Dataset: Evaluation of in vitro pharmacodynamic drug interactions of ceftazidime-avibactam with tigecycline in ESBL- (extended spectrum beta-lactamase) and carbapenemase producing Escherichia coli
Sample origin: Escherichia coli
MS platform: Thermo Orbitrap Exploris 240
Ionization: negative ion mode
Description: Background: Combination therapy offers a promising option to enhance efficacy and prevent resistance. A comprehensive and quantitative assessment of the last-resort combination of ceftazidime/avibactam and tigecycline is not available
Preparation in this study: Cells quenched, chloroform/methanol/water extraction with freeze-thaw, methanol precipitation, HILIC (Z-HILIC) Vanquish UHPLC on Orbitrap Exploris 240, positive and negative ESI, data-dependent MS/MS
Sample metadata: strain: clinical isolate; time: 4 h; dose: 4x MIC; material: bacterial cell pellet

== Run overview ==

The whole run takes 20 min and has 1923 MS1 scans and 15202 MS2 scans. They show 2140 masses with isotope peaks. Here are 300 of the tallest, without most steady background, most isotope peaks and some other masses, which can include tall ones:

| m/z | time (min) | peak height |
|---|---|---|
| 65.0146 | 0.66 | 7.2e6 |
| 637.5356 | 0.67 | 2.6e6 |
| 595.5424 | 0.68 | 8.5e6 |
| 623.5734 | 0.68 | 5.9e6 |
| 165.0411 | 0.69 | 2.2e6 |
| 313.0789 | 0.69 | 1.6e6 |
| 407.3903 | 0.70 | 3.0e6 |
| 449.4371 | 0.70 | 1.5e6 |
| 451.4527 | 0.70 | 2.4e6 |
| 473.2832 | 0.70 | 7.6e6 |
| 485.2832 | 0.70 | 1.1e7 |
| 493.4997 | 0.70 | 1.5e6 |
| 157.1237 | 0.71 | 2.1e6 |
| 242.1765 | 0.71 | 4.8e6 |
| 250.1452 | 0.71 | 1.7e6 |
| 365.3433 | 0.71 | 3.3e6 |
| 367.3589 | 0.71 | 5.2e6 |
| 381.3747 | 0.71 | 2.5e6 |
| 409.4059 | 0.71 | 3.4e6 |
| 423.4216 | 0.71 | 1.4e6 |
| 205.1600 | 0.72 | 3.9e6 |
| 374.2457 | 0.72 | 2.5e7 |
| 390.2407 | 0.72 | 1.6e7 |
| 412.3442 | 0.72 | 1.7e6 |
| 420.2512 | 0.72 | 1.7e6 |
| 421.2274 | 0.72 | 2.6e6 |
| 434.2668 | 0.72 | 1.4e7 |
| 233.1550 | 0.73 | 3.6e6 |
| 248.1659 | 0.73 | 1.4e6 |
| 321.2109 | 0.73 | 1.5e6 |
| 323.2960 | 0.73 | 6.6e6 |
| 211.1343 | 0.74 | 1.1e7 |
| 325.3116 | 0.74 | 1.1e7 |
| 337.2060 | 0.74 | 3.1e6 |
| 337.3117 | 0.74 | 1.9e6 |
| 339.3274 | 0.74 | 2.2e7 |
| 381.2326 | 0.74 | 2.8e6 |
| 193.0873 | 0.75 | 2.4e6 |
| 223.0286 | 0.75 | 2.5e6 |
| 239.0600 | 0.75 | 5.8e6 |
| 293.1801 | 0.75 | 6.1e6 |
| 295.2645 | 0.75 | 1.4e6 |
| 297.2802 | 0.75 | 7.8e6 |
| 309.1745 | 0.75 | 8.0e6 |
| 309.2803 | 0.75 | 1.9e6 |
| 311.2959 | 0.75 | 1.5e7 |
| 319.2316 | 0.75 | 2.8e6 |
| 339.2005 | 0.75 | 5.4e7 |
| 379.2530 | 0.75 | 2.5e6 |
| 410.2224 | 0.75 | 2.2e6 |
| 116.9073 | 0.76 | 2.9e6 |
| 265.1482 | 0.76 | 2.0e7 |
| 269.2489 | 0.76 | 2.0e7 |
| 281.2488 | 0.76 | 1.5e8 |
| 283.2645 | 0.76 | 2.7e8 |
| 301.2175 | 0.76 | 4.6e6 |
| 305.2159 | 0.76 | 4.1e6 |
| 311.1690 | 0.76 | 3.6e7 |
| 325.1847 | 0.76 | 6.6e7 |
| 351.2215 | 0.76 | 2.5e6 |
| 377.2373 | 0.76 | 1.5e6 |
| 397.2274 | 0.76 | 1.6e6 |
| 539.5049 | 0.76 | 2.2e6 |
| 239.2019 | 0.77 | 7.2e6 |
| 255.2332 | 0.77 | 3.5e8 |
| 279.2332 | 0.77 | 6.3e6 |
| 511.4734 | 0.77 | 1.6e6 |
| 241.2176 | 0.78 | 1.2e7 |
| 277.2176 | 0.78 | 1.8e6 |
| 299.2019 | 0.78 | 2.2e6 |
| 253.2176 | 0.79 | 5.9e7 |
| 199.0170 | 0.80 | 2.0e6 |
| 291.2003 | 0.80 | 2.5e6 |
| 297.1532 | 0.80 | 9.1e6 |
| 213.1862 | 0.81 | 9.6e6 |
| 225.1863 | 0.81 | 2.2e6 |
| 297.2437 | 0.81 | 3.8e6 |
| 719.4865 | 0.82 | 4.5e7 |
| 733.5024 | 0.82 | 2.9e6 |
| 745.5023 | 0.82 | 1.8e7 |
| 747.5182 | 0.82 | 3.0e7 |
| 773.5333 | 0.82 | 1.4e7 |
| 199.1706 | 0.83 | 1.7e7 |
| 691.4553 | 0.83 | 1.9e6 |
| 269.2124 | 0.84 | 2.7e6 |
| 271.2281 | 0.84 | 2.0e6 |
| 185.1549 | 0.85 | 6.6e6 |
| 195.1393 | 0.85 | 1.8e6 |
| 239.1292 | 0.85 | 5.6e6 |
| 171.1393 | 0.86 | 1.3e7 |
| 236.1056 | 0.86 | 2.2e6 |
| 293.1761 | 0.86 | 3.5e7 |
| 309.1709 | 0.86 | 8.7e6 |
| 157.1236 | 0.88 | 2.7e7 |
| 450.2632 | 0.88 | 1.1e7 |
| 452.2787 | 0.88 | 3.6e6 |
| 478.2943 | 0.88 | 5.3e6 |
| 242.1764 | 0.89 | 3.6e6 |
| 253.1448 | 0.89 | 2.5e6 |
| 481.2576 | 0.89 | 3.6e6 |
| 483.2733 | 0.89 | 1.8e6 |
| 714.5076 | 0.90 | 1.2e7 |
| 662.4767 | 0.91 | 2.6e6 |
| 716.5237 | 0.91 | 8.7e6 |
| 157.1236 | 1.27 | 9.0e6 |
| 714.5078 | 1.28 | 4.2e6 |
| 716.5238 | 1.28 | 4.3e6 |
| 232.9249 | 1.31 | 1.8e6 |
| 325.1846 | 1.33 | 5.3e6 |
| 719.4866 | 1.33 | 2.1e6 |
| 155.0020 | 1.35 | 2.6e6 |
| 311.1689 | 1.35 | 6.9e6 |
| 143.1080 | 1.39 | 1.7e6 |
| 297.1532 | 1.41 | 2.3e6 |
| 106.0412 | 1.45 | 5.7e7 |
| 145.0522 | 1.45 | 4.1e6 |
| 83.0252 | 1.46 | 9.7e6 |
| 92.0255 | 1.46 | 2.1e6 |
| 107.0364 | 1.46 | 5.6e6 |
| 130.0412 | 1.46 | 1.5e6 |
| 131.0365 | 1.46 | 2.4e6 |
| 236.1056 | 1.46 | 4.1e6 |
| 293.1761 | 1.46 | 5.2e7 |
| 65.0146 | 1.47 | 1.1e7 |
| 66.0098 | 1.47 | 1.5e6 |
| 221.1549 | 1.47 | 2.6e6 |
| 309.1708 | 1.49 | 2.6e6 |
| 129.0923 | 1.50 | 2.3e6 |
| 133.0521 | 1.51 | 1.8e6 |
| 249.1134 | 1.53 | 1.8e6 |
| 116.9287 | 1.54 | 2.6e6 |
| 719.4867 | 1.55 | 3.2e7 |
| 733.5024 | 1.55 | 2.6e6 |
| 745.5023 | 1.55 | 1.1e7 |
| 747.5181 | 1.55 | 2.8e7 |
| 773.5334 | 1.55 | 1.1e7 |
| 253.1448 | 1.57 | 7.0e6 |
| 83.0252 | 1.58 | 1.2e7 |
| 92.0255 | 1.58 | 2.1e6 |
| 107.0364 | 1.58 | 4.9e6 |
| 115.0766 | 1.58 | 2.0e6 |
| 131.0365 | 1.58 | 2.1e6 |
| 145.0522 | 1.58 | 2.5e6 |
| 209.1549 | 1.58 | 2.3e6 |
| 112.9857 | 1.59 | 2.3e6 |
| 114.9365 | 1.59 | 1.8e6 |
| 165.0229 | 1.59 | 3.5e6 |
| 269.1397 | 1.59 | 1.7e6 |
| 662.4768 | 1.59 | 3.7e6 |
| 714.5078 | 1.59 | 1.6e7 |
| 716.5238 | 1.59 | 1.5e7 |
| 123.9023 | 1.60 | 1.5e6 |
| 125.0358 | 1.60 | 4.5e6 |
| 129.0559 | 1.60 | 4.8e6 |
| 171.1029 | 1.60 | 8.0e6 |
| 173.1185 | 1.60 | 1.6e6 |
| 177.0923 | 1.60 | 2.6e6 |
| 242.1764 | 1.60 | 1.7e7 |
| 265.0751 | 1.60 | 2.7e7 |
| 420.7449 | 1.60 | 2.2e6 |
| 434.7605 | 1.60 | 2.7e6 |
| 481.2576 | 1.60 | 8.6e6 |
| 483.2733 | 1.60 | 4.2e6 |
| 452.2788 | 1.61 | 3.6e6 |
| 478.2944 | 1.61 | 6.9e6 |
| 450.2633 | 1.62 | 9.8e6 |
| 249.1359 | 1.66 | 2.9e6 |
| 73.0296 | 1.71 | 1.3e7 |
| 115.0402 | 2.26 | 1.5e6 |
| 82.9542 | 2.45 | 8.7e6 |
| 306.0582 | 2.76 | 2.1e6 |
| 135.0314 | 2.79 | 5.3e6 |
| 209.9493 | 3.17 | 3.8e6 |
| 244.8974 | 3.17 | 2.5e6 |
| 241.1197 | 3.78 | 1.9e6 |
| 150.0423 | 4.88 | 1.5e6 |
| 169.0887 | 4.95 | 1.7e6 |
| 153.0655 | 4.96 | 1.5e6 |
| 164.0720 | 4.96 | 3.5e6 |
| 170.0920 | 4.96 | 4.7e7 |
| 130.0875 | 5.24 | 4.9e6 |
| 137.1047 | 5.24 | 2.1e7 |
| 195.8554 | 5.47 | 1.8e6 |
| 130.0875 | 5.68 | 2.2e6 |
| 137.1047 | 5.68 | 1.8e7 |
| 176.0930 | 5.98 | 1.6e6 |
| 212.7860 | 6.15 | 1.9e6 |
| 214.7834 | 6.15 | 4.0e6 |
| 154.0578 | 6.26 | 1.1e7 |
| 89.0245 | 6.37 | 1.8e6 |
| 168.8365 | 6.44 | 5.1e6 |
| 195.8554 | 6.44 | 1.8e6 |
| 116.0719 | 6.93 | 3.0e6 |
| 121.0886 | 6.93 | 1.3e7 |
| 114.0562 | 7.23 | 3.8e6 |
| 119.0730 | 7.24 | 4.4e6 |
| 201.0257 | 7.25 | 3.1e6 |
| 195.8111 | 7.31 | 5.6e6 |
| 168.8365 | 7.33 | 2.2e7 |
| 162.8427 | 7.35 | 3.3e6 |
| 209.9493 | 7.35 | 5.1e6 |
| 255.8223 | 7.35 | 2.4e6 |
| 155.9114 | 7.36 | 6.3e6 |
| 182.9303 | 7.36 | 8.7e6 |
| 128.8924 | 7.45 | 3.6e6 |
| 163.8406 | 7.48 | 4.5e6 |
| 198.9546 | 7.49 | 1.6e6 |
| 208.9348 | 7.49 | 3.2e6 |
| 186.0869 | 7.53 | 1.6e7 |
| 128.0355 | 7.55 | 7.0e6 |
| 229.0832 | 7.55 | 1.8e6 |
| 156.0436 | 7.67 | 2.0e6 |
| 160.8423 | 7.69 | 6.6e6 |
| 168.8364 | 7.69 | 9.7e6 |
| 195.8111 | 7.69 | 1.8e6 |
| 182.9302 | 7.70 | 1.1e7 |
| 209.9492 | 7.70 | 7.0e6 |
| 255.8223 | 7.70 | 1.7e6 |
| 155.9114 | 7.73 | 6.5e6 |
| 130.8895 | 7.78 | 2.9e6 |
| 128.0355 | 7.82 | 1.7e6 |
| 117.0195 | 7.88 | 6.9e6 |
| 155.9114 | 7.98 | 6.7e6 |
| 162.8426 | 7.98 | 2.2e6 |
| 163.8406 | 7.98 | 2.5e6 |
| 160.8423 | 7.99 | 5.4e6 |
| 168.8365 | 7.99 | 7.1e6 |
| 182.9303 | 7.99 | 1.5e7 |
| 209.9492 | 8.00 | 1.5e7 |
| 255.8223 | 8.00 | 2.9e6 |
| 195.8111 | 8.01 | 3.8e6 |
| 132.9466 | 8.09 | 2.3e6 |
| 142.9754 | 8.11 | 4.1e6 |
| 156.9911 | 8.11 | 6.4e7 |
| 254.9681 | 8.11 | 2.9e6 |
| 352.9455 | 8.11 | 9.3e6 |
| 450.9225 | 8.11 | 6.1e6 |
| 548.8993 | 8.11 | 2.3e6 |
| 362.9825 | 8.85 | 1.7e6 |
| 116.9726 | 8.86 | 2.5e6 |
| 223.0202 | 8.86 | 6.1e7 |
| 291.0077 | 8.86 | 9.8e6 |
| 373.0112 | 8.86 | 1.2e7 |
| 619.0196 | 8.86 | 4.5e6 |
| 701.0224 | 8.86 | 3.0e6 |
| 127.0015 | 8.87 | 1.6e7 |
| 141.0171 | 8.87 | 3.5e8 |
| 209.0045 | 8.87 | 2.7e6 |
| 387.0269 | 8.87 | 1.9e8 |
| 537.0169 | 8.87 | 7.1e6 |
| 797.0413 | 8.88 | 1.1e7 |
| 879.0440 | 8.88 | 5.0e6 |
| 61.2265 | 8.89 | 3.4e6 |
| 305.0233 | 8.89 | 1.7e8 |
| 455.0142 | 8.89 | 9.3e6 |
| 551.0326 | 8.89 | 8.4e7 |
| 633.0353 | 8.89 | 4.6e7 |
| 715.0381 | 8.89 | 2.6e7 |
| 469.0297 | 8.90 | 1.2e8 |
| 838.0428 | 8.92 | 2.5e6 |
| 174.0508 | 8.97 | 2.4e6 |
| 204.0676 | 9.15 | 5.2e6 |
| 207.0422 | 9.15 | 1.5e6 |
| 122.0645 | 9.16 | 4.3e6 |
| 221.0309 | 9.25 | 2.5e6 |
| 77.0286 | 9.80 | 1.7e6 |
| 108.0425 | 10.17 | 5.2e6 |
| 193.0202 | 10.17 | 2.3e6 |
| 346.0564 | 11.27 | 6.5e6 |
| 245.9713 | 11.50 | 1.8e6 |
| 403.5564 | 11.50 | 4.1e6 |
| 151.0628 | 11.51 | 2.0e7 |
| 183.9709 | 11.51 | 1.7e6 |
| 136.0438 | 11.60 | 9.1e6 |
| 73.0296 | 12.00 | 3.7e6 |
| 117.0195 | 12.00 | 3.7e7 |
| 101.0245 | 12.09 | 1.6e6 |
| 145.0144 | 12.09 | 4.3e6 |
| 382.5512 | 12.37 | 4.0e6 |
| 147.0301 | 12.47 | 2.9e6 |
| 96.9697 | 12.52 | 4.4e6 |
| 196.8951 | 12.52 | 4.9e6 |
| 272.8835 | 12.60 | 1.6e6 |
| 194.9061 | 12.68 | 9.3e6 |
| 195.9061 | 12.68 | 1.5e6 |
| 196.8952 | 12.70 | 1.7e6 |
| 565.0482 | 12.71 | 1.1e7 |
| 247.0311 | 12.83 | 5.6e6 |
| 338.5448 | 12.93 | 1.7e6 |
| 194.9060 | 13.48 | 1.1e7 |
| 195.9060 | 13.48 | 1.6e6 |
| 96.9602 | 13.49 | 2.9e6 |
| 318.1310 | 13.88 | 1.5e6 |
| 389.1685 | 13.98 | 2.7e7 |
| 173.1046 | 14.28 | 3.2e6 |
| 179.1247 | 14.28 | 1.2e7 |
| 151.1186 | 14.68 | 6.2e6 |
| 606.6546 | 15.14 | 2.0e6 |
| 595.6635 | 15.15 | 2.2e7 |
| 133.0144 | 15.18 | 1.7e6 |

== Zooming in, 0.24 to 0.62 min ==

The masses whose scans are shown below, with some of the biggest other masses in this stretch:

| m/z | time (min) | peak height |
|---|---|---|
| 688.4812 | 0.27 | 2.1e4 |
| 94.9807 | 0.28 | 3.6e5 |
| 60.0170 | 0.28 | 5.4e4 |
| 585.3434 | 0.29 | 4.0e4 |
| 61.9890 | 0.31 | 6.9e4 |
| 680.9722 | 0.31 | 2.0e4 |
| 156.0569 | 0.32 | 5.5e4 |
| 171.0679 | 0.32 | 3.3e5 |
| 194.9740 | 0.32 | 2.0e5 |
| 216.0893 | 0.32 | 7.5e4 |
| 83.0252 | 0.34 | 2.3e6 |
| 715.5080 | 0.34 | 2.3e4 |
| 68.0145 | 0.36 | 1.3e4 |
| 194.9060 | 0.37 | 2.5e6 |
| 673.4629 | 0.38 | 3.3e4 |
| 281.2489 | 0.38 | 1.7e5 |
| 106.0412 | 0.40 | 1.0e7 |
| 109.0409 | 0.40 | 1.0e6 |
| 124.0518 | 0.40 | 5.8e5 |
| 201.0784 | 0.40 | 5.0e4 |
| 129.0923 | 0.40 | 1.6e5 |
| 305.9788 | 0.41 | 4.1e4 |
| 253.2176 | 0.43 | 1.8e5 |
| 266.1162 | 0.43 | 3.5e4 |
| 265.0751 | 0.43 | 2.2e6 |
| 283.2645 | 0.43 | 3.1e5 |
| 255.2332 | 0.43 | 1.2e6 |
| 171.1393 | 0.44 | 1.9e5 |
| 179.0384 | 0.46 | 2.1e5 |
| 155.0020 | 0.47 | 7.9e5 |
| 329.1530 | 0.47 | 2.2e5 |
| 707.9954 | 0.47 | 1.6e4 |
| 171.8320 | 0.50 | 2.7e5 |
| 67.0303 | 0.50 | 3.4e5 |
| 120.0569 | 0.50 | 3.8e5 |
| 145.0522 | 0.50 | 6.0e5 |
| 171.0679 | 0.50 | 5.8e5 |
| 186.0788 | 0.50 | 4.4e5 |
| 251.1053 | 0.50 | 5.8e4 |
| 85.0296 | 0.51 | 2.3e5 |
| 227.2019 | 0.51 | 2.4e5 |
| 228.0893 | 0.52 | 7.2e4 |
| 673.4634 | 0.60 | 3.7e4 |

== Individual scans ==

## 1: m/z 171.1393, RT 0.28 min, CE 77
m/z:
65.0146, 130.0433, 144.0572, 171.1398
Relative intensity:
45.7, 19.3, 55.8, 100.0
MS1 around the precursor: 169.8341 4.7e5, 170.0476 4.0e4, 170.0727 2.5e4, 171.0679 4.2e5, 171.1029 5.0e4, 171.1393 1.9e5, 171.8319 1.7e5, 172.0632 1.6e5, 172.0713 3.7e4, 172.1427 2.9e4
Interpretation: C10H19O2-; most likely C10H20O2 as [M-H]-. No structure assigned. The spectrum may be mixed.

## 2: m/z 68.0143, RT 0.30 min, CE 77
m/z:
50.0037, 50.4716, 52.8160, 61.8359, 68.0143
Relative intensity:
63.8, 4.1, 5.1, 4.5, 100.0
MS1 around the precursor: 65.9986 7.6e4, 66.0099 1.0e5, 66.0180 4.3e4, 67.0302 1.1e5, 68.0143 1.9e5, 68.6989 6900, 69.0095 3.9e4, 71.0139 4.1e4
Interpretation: C3H2NO-; most likely C3H3NO as [M-H]-. No structure assigned. A better scan would help confirm this. Confidence 0.84.
Assigned peaks:
- 50.0037 = C3N-
- 68.0143 = C3H2NO- precursor

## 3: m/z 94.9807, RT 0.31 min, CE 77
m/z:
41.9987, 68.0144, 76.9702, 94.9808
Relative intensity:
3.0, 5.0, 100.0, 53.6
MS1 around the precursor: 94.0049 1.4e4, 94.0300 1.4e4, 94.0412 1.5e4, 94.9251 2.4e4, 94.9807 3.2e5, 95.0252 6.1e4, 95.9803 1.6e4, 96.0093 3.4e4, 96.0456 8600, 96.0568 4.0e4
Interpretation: CH3O3S-; most likely CH4O3S as [M-H]-. No structure assigned. A better scan would help confirm this. Confidence 0.72.
Assigned peaks:
- 76.9702 = CHO2S-
- 94.9808 = CH3O3S- precursor
Possible structures for CH4O3S [M-H]- (probability):
- 0.29 Methanesulfonic acid, CS(=O)(=O)O
- 0.05 C=S(=O)(O)O
- 0.03 hydroxymethanesulfinic acid, O=S(O)CO
- 0.63 none of these

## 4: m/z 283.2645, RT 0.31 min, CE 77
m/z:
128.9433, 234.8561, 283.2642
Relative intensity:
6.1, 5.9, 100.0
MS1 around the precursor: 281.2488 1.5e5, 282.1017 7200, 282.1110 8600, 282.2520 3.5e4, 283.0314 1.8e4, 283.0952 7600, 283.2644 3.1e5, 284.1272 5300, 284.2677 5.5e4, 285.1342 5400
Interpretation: Ion formula probably C18H35O2-. A better scan would help confirm this.

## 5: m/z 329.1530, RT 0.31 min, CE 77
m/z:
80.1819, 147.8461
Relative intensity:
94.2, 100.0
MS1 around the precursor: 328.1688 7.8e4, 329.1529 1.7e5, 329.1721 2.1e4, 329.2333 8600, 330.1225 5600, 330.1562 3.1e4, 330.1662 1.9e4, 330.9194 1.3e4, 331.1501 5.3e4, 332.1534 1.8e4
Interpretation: Ion formula probably C17H26ClO4-. A better scan would help confirm this. Much of the strong signal is not assigned to this ion.

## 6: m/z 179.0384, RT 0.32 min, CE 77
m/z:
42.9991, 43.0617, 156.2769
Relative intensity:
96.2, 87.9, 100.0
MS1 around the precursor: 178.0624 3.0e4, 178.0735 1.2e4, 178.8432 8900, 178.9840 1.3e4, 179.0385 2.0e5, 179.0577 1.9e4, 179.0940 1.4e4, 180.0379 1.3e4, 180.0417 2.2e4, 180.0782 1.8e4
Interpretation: Ion formula probably C6H11O4S-. A better scan would help confirm this. Much of the strong signal is not assigned to this ion.

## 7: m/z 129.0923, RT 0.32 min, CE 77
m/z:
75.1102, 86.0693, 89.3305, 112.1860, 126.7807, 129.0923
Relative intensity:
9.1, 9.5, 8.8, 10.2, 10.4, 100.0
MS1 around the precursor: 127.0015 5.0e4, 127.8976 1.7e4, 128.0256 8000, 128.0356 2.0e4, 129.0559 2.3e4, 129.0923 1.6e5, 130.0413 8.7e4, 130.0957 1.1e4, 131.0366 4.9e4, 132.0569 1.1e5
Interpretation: Ion formula C7H13O2-; adduct and structure open. A better scan would help confirm this.

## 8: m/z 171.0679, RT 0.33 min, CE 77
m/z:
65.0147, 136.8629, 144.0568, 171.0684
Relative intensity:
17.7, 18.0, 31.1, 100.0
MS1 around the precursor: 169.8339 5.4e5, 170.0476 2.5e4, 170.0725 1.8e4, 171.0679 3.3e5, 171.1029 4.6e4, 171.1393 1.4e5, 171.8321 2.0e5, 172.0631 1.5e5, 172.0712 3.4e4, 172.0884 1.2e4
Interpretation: C9H7N4-; most likely C9H8N4 as [M-H]-. No structure assigned. Confidence 0.93.
Assigned peaks:
- 65.0147 = C3HN2-
- 144.0568 = C8H6N3-
- 171.0684 = C9H7N4- precursor

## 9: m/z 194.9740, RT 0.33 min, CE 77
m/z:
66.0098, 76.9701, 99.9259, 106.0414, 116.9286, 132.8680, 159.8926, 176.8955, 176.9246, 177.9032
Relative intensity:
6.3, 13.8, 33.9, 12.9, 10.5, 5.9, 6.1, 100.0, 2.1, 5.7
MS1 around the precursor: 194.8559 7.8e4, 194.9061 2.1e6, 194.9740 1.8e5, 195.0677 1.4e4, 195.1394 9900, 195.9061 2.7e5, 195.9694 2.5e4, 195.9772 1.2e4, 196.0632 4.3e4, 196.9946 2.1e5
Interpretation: Likely inorganic or metal-containing ion. Confidence 0.80. The spectrum may be mixed.

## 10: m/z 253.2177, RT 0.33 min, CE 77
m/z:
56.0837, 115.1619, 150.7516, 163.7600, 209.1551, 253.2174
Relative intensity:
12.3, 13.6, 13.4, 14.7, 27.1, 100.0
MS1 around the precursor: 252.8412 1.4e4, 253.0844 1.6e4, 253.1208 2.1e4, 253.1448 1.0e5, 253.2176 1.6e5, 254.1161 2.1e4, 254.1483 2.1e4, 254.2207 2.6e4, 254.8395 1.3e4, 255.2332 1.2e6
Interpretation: Ion formula C16H29O2-; adduct and structure open. A better scan would help confirm this. The spectrum may be mixed.

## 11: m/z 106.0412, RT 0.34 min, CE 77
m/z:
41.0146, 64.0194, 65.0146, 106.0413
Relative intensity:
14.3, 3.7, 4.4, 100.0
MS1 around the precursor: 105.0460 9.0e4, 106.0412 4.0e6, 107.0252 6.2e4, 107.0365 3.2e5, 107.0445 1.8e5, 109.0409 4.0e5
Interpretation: Ion formula C5H4N3-; adduct and structure open. Confidence 1.00.
Assigned peaks:
- 64.0194 = C4H2N-
- 65.0146 = C3HN2-
- 106.0413 = C5H4N3- precursor

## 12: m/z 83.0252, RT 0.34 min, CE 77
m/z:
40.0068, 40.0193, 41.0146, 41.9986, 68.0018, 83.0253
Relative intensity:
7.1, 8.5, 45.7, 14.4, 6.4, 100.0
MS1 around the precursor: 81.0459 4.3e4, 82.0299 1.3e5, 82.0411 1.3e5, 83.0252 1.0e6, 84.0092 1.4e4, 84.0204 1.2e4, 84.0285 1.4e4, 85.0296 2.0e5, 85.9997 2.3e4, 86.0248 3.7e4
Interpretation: C3H3N2O-; most likely C3H4N2O as [M-H]-. No structure assigned. Confidence 0.98.
Assigned peaks:
- 40.0193 = C2H2N-
- 41.9986 = CNO-
- 68.0018 = C2N2O-•
- 83.0253 = C3H3N2O- precursor
Possible structures for C3H4N2O [M-H]- (probability):
- 0.25 N-cyanoacetamide, CC(=O)NC#N
- 0.75 none of these

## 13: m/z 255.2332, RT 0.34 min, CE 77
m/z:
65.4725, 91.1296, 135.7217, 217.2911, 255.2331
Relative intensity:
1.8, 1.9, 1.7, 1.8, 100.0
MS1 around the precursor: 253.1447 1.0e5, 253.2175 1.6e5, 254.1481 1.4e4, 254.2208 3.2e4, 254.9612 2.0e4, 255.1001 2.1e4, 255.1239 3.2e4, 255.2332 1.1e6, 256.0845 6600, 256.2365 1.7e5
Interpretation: Ion formula C16H31O2-; adduct and structure open. A better scan would help confirm this.

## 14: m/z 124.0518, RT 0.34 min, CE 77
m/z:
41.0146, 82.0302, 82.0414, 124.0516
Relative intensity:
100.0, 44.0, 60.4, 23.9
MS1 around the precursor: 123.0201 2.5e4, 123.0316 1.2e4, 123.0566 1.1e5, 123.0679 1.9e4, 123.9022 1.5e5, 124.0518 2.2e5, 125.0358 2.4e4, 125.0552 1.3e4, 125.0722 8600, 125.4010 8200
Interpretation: Ion formula C5H6N3O-; adduct and structure open. Confidence 1.00.
Assigned peaks:
- 82.0302 = C4H4NO-
- 82.0414 = C3H4N3-
- 124.0516 = C5H6N3O- precursor

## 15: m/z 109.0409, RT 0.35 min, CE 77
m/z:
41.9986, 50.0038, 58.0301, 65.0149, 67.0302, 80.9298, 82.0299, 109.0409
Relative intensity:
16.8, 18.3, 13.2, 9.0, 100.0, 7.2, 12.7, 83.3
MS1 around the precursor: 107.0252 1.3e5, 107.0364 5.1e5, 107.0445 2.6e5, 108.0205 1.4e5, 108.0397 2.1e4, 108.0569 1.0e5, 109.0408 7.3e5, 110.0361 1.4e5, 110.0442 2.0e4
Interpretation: C5H5N2O-; most likely C5H6N2O as [M-H]-. No structure assigned. Confidence 0.99.
Assigned peaks:
- 41.9986 = CNO-
- 50.0038 = C3N-
- 65.0149 = C3HN2-
- 67.0302 = C3H3N2-
- 82.0299 = C4H4NO-
- 109.0409 = C5H5N2O- precursor
Possible structures for C5H6N2O [M-H]- (probability):
- 0.30 N-[(Z)-2-cyanoethenyl]acetamide, CC(=O)NC=CC#N
- 0.08 N-(1-cyanoethenyl)acetamide, C=C(C#N)NC(C)=O
- 0.62 none of these

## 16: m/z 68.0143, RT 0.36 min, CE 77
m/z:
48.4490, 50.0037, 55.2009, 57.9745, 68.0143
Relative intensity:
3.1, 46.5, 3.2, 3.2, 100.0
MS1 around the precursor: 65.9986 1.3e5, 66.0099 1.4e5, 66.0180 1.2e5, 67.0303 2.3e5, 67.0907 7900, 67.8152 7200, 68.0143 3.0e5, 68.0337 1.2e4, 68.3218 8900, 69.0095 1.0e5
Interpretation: C3H2NO-; most likely C3H3NO as [M-H]-. No structure assigned. Confidence 0.92.
Assigned peaks:
- 50.0037 = C3N-
- 68.0143 = C3H2NO- precursor

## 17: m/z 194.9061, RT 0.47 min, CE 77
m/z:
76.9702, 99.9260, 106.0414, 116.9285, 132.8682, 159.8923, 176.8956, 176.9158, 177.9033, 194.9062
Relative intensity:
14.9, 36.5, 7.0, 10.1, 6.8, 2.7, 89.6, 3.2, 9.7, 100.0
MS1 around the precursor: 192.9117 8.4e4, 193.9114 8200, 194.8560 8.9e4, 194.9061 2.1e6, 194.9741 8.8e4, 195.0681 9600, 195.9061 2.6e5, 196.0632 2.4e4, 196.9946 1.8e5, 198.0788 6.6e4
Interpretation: Likely inorganic or metal-containing ion. Confidence 0.80.

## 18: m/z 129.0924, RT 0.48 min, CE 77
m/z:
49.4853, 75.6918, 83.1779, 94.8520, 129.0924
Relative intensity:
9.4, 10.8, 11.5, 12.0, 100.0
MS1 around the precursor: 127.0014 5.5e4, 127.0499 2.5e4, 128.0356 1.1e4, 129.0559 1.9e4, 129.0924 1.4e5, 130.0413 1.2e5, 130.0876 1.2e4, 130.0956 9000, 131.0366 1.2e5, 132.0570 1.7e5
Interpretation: Ion formula C7H13O2-; adduct and structure open. A better scan would help confirm this.

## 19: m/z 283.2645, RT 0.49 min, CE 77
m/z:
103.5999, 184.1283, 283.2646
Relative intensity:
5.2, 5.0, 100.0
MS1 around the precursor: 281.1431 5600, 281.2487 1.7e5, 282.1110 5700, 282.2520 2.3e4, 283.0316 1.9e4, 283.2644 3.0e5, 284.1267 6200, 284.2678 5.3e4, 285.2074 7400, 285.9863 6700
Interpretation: Ion formula probably C18H35O2-. A better scan would help confirm this.

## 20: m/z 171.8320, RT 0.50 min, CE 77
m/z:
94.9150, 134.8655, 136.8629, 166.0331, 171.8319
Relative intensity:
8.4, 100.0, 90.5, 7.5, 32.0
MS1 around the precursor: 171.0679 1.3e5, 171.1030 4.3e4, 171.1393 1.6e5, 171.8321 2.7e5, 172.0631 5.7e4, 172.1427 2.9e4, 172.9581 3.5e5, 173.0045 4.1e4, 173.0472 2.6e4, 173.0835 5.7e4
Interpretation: Likely inorganic or metal-containing ion. A better scan would help confirm this. Confidence 0.78.

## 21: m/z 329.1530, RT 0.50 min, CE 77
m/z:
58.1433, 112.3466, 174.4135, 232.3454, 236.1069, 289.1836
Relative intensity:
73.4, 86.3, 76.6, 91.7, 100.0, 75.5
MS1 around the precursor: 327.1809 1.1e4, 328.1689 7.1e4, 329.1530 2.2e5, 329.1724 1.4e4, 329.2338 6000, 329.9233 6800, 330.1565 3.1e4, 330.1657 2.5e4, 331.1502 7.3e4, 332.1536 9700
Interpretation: Ion formula probably C17H26ClO4-. A better scan would help confirm this. Much of the strong signal is not assigned to this ion.

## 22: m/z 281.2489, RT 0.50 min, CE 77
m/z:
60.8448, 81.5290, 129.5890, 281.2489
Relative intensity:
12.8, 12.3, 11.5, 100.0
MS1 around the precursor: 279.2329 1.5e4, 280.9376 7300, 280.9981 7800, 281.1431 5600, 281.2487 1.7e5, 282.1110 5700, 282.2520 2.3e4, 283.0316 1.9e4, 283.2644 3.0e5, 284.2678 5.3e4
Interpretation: Ion formula C18H33O2-; adduct and structure open. A better scan would help confirm this.

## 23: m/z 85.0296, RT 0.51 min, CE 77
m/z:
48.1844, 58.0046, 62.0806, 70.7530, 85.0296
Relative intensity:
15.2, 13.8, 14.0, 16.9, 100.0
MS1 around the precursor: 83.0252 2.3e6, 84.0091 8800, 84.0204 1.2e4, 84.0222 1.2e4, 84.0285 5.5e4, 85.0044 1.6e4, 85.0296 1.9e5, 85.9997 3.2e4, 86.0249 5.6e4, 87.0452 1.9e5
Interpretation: Ion formula probably C4H5O2-. A better scan would help confirm this.

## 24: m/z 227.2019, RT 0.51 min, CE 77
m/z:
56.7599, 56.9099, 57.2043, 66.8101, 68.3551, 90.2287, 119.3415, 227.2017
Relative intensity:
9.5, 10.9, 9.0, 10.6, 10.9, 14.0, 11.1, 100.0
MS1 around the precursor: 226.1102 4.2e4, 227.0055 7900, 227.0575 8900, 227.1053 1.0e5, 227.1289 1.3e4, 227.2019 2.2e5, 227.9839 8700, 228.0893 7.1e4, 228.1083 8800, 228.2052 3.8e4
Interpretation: Ion formula C14H27O2-; adduct and structure open. A better scan would help confirm this.

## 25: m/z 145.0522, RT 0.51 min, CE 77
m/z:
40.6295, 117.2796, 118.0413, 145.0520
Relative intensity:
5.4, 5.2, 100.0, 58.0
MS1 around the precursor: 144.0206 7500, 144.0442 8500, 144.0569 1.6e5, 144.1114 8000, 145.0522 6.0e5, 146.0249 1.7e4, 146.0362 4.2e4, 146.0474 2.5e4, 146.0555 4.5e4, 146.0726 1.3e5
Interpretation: C7H5N4-; most likely C7H6N4 as [M-H]-. No structure assigned. A better scan would help confirm this. Confidence 0.86.
Assigned peaks:
- 118.0413 = C6H4N3-
- 145.0520 = C7H5N4- precursor

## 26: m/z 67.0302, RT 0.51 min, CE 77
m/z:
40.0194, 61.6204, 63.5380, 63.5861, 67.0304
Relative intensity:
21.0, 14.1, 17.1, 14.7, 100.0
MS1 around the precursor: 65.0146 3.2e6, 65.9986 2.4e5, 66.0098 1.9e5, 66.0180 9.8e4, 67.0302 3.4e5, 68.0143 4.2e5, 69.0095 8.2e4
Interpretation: Ion formula C3H3N2-; adduct and structure open. A better scan would help confirm this.

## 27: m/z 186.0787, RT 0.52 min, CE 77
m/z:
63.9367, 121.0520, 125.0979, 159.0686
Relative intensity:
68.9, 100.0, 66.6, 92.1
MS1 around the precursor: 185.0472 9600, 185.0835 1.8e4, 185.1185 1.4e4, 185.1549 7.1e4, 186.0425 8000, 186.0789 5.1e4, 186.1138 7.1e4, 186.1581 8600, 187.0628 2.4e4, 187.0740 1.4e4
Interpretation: C9H8N5-; most likely C9H9N5 as [M-H]-. No structure assigned. Confidence 0.86. The spectrum may be mixed.
Assigned peaks:
- 121.0520 = C5H5N4-
- 159.0686 = C8H7N4-

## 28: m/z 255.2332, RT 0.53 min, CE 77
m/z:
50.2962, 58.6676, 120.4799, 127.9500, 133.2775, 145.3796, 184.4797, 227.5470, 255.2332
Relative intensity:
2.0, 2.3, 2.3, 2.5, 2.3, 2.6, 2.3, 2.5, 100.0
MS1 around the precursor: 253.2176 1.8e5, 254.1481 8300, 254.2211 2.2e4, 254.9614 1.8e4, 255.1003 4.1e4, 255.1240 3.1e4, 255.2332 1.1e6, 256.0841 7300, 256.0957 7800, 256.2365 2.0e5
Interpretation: Ion formula probably C16H31O2-. A better scan would help confirm this.

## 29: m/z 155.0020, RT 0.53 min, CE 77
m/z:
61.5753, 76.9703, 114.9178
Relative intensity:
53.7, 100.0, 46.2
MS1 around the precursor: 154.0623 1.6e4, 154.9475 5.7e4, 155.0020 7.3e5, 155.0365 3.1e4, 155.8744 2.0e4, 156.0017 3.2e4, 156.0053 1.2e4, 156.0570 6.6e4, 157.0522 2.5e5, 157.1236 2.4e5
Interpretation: Ion formula probably C3H7O5S-. A better scan would help confirm this. Confidence 0.90.
Assigned peaks:
- 76.9703 = CHO2S-

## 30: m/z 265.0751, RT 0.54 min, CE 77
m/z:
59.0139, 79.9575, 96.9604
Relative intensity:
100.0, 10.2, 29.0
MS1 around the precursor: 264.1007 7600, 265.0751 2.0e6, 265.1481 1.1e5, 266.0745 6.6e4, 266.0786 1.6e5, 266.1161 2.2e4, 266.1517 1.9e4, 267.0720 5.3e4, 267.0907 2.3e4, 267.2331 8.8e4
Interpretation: Ion formula probably C10H17O6S-. A better scan would help confirm this. Confidence 0.87.
Assigned peaks:
- 59.0139 = C2H3O2-
- 96.9604 = HO4S-

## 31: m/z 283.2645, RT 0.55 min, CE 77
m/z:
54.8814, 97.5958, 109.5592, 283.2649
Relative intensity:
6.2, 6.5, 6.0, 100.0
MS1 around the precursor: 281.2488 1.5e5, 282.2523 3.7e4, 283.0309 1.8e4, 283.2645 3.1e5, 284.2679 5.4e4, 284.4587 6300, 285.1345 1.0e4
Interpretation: Ion formula probably C18H35O2-. A better scan would help confirm this.

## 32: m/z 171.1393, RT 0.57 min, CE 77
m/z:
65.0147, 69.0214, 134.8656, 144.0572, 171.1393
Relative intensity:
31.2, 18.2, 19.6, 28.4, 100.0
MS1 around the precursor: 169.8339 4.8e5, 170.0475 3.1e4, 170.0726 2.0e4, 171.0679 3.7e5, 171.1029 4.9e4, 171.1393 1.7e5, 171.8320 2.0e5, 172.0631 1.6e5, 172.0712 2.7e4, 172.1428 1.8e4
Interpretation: C10H19O2-; most likely C10H20O2 as [M-H]-. No structure assigned. The spectrum may be mixed.

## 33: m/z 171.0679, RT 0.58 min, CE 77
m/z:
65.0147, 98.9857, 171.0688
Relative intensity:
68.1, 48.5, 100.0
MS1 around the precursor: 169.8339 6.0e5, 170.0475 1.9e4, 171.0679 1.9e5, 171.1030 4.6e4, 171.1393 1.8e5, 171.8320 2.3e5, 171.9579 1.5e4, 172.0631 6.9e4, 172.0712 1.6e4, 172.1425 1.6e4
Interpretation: C9H7N4-; most likely C9H8N4 as [M-H]-. No structure assigned. A better scan would help confirm this. Confidence 0.84. The spectrum may be mixed.
Assigned peaks:
- 65.0147 = C3HN2-
- 171.0688 = C9H7N4- precursor

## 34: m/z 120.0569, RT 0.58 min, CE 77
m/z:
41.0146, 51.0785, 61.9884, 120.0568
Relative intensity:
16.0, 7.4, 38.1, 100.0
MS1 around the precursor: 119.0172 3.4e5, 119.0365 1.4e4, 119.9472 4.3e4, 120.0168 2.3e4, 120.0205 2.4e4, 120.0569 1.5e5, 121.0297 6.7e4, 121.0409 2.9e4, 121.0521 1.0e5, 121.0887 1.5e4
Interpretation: Ion formula C6H6N3-; adduct and structure open. A better scan would help confirm this.

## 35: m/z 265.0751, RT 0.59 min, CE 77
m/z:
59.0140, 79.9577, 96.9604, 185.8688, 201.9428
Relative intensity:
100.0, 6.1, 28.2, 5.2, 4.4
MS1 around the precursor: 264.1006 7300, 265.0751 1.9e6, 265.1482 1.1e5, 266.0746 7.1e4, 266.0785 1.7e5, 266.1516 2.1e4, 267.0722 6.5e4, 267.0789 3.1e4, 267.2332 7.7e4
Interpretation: Ion formula probably C10H17O6S-. A better scan would help confirm this. Confidence 0.87.
Assigned peaks:
- 59.0140 = C2H3O2-
- 96.9604 = HO4S-

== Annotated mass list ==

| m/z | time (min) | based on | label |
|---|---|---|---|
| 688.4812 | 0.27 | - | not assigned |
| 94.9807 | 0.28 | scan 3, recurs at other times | probably CH4O3S [M-H]- (perhaps background, or a peak's tail) |
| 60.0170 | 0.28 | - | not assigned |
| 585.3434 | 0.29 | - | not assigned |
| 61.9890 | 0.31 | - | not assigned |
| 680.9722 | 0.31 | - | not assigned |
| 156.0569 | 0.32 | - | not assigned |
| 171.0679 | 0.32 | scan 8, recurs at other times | probably C9H8N4 [M-H]- (perhaps background, or a peak's tail) |
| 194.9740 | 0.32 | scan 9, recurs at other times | probably an inorganic or metal-containing ion (perhaps background, or a peak's tail) |
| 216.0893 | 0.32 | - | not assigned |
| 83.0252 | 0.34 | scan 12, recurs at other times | probably C3H4N2O [M-H]- (perhaps background, or a peak's tail) |
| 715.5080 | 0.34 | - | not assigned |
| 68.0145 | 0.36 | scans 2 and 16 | probably C3H3NO [M-H]- |
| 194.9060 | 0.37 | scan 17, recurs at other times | probably an inorganic or metal-containing ion (perhaps background, or a peak's tail) |
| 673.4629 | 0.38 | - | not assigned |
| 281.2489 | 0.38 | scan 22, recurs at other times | probably C18H33O2- (perhaps background, or a peak's tail) |
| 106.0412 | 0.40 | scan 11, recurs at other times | C5H4N3- (perhaps background, or a peak's tail) |
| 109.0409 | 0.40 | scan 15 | probably C5H6N2O [M-H]- |
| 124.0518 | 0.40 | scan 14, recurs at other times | C5H6N3O- (perhaps background, or a peak's tail) |
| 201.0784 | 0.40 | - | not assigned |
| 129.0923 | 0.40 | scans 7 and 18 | probably C7H13O2- |
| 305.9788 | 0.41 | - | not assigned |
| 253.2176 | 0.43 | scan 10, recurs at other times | probably C16H29O2- (the spectrum may be mixed) (perhaps background, or a peak's tail) |
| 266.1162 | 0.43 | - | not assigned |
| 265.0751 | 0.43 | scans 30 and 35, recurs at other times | tentatively C10H17O6S- (perhaps background, or a peak's tail) |
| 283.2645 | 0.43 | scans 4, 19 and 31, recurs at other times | tentatively C18H35O2- (perhaps background, or a peak's tail) |
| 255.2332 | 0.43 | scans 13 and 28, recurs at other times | probably C16H31O2- (perhaps background, or a peak's tail) |
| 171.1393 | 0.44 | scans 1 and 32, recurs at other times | probably C10H20O2 [M-H]- (the spectrum may be mixed) (perhaps background, or a peak's tail) |
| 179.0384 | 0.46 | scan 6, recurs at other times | tentatively C6H11O4S- (the spectrum may be mixed) (perhaps background, or a peak's tail) |
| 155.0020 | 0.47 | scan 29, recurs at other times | tentatively C3H7O5S- (perhaps background, or a peak's tail) |
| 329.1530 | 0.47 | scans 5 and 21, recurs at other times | tentatively C17H26ClO4- (the spectrum may be mixed) (perhaps background, or a peak's tail) |
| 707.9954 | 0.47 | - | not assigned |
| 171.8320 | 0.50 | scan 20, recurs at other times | probably an inorganic or metal-containing ion (perhaps background, or a peak's tail) |
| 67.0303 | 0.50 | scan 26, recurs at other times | probably C3H3N2- (perhaps background, or a peak's tail) |
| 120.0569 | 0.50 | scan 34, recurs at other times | probably C6H6N3- (perhaps background, or a peak's tail) |
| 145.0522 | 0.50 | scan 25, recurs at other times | probably C7H6N4 [M-H]- (perhaps background, or a peak's tail) |
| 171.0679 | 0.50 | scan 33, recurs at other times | probably C9H8N4 [M-H]- (the spectrum may be mixed) (perhaps background, or a peak's tail) |
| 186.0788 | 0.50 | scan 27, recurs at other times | probably C9H9N5 [M-H]- (the spectrum may be mixed) (perhaps background, or a peak's tail) |
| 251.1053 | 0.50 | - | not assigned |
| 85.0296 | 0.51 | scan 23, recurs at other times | tentatively C4H5O2- (perhaps background, or a peak's tail) |
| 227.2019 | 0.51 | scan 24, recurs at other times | probably C14H27O2- (perhaps background, or a peak's tail) |
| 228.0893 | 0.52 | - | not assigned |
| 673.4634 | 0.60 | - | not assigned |